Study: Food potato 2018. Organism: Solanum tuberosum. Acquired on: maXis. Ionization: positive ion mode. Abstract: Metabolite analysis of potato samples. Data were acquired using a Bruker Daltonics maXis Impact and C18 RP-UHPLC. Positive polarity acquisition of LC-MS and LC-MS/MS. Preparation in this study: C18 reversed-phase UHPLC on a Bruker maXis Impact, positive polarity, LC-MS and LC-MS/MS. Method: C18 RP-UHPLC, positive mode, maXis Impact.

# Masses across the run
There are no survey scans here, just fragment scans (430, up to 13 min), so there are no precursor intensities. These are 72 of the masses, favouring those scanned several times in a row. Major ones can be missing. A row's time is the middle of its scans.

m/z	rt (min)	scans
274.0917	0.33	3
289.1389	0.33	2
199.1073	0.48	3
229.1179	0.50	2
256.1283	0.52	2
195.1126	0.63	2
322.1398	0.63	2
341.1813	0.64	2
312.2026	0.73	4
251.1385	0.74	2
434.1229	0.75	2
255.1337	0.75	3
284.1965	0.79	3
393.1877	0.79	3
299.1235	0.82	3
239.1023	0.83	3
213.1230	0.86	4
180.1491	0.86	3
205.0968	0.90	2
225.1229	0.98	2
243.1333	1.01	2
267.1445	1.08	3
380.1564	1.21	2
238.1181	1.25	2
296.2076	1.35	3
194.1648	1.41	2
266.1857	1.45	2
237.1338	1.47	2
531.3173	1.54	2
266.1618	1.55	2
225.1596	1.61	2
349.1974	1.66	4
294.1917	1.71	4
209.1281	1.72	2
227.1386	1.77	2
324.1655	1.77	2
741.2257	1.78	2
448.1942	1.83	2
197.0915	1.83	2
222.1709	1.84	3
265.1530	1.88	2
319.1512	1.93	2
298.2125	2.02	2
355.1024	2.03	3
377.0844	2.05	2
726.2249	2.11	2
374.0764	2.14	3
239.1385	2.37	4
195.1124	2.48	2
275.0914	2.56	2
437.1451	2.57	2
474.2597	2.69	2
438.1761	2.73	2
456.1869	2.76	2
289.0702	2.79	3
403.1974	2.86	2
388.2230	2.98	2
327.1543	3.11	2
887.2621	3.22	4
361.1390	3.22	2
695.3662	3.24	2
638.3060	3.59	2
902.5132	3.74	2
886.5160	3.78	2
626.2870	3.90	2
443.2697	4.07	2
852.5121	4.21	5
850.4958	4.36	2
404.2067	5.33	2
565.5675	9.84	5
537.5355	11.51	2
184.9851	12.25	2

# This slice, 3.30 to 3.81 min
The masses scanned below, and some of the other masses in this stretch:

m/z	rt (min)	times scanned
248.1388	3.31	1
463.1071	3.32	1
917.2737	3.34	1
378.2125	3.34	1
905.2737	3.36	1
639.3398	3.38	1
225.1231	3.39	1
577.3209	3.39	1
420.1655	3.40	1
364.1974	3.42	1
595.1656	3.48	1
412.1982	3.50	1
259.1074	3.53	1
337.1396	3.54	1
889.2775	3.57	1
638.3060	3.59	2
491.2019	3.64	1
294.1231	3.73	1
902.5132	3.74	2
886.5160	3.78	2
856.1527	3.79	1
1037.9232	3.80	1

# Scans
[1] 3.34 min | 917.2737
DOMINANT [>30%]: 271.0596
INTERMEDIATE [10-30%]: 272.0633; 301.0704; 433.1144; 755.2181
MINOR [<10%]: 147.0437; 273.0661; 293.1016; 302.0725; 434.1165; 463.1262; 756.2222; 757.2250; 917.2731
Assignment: Ion C43H49O22+, likely [M]+ of C43H49O22; structure open. (p = 0.86). Class: Flavonoids.
Assigned peaks:
- 271.0596 = C15H11O5+
- 301.0704 = C16H13O6+
- 755.2181 = C37H39O17+
- 917.2731 = C43H49O22+ precursor
Chance of each structure for C43H49O22 [M]+:
- 0.27 Pelargonidin 3-(4'''-feruloylrutinoside)-5-glucoside, COc1cc(C=CC(=O)OC2C(C)OC(OCC3OC(Oc4cc5c(OC6OC(CO)C(O)C(O)C6O)cc(O)cc5[o+]c4-c4ccc(O)cc4)C(O)C(O)C3O)C(O)C2O)ccc1O
- 0.73 not listed

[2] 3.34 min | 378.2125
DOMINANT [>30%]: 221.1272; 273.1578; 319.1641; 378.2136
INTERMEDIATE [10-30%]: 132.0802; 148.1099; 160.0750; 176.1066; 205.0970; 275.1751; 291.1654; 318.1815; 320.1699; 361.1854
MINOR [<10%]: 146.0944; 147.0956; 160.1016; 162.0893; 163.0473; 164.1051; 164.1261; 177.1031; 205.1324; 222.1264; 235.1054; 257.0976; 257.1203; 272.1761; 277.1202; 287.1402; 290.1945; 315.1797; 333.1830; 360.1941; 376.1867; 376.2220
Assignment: Best ion formula, uncertain: C18H28N5O4+. This scan alone may not settle the call. (p = 0.70).
Assigned peaks:
- 132.0802 = C9H10N+
- 160.0750 = C10H10NO+
- 176.1066 = C11H14NO+
- 177.1031 = C10H13N2O+
- 205.0970 = C11H13N2O2+
- 205.1324 = C12H17N2O+
- 221.1272 = C12H17N2O2+
- 222.1264 = C16H16N+
- 272.1761 = C16H22N3O+
- 275.1751 = C16H23N2O2+
- 287.1402 = C16H19N2O3+ loss of C2H9N3O
- 315.1797 = C17H23N4O2+ loss of CH5NO2
- 318.1815 = C17H24N3O3+ loss of CH4N2O
- 319.1641 = C17H23N2O4+ loss of CH5N3
- 361.1854 = C18H25N4O4+ loss of NH3
- 378.2136 = C18H28N5O4+ precursor

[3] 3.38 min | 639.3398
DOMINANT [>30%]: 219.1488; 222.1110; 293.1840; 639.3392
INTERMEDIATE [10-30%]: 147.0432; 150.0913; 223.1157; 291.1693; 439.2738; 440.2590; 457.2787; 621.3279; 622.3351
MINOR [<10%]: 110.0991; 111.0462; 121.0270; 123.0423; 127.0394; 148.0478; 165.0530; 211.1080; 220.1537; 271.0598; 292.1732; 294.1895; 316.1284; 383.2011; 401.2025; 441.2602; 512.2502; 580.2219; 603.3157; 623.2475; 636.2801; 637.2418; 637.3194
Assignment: Best ion formula, uncertain: C34H47N4O8+. (p = 0.56).
Assigned peaks:
- 127.0394 = C6H7O3+
- 147.0432 = C9H7O2+
- 150.0913 = C9H12NO+
- 211.1080 = C10H15N2O3+
- 219.1488 = C13H19N2O+
- 222.1110 = C12H16NO3+
- 291.1693 = C16H23N2O3+
- 316.1284 = C16H18N3O4+
- 383.2011 = C27H27O2+
- 603.3157 = C34H43N4O6+ loss of 2 H2O
- 621.3279 = C34H45N4O7+ loss of H2O
- 639.3392 = C34H47N4O8+ precursor

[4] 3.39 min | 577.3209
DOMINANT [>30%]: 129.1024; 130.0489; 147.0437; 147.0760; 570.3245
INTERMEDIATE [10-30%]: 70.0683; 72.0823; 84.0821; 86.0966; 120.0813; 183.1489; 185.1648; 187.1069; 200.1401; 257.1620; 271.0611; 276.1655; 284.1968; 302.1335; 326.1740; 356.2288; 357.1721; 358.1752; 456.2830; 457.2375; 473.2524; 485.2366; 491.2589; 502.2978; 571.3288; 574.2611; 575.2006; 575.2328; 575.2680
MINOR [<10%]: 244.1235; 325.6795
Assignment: By mass alone: 120.0813 C8H10N+, 86.0966 C5H12N+, 84.0821 C5H10N+. Often a marker: 120.0813 (phenylalanine immonium); isomers are possible. No formula scored well. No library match.

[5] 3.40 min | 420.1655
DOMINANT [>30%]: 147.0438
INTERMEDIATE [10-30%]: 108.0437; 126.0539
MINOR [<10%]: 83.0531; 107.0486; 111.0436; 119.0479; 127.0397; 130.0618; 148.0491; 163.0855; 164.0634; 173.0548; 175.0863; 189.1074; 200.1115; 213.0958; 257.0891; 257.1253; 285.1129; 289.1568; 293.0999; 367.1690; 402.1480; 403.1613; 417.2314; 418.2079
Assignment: Best ion formula, uncertain: C21H26NO8+. (p = 0.78).
Assigned peaks:
- 107.0486 = C7H7O+
- 108.0437 = C6H6NO+
- 111.0436 = C6H7O2+
- 119.0479 = C8H7O+
- 126.0539 = C6H8NO2+
- 127.0397 = C6H7O3+
- 147.0438 = C9H7O2+
- 293.0999 = C15H17O6+

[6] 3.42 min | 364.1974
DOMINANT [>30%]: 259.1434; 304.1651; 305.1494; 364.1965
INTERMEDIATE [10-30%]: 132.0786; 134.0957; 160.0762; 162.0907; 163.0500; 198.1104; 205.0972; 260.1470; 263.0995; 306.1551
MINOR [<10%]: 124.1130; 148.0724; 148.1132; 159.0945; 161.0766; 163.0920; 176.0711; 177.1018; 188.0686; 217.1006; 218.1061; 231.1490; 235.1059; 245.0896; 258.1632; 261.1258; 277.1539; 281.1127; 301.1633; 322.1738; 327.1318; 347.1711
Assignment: Ion C17H26N5O4+, likely [M+H]+ of C17H25N5O4; structure open. (p = 0.87).
Assigned peaks:
- 124.1130 = C8H14N+
- 134.0957 = C9H12N+
- 148.0724 = C4H10N3O3+
- 148.1132 = C10H14N+
- 160.0762 = C10H10NO+
- 162.0907 = C10H12NO+
- 163.0500 = C8H7N2O2+
- 176.0711 = C10H10NO2+
- 177.1018 = C10H13N2O+
- 205.0972 = C11H13N2O2+
- 231.1490 = C14H19N2O+
- 259.1434 = C15H19N2O2+
- 277.1539 = C15H21N2O3+ loss of C2H5N3O
- 301.1633 = C16H21N4O2+ loss of CH5NO2
- 304.1651 = C16H22N3O3+ loss of CH4N2O
- 305.1494 = C16H21N2O4+ loss of CH5N3
- 322.1738 = C16H24N3O4+ loss of CH2N2
- 347.1711 = C17H23N4O4+ loss of NH3
- 364.1965 = C17H26N5O4+ precursor

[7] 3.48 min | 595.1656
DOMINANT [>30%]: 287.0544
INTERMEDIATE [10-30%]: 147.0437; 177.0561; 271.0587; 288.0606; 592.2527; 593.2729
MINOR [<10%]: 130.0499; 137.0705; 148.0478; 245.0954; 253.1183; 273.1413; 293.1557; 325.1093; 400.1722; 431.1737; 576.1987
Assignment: Tentatively Cyanidin-3-O-rutinoside, CC1OC(OCC2OC(Oc3cc4c(O)cc(O)cc4[o+]c3-c3ccc(O)c(O)c3)C(O)C(O)C2O)C(O)C(O)C1O or a related isomer (C27H31O15, [M]+). (p = 0.60). Class: Flavonoids.
Assigned peaks:
- 147.0437 = C9H7O2+
- 245.0954 = C18H13O+
- 271.0587 = C15H11O5+
- 287.0544 = C15H11O6+
- 293.1557 = C20H21O2+
Chance of each structure for C27H31O15 [M]+:
- 0.39 Cyanidin-3-O-rutinoside, CC1OC(OCC2OC(Oc3cc4c(O)cc(O)cc4[o+]c3-c3ccc(O)c(O)c3)C(O)C(O)C2O)C(O)C(O)C1O
- 0.61 not listed

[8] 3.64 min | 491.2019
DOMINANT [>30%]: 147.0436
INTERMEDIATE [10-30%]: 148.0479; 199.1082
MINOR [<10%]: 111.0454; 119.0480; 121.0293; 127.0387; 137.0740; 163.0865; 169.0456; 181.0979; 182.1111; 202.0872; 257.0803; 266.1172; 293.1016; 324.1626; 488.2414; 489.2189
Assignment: Tentative formulas, best first: C24H31N2O9+, score 0.09. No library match.

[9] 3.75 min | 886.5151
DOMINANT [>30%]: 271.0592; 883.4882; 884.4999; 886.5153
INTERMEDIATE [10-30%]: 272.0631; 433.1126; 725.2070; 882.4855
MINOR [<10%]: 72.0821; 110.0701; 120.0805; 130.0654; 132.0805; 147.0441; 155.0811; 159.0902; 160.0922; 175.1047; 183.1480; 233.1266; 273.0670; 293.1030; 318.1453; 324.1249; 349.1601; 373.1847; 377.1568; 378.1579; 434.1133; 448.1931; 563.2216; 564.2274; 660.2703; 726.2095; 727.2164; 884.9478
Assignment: Best ion formula, uncertain: C45H76NO16+. This spectrum alone may not be enough to confirm it.

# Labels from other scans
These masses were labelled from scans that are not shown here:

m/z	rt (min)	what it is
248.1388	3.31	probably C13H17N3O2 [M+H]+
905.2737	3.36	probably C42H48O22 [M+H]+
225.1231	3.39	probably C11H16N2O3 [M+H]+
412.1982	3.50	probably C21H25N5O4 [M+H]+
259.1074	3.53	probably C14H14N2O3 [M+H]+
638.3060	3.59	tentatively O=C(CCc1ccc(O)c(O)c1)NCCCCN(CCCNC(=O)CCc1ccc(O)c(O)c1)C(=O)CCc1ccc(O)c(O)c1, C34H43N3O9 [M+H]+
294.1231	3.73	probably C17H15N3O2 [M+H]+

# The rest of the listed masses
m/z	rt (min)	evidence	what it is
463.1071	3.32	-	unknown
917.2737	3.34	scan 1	probably C43H49O22 [M]+
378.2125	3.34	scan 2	tentatively C18H28N5O4+
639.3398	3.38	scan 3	tentatively C34H47N4O8+
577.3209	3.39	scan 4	unknown
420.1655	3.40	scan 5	tentatively C21H26NO8+
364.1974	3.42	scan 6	probably C17H25N5O4 [M+H]+
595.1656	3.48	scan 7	tentatively Cyanidin-3-O-rutinoside or an isomer, C27H31O15 [M]+
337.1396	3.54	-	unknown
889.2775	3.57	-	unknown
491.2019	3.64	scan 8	unknown
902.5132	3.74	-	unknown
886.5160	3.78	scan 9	tentatively C45H76NO16+
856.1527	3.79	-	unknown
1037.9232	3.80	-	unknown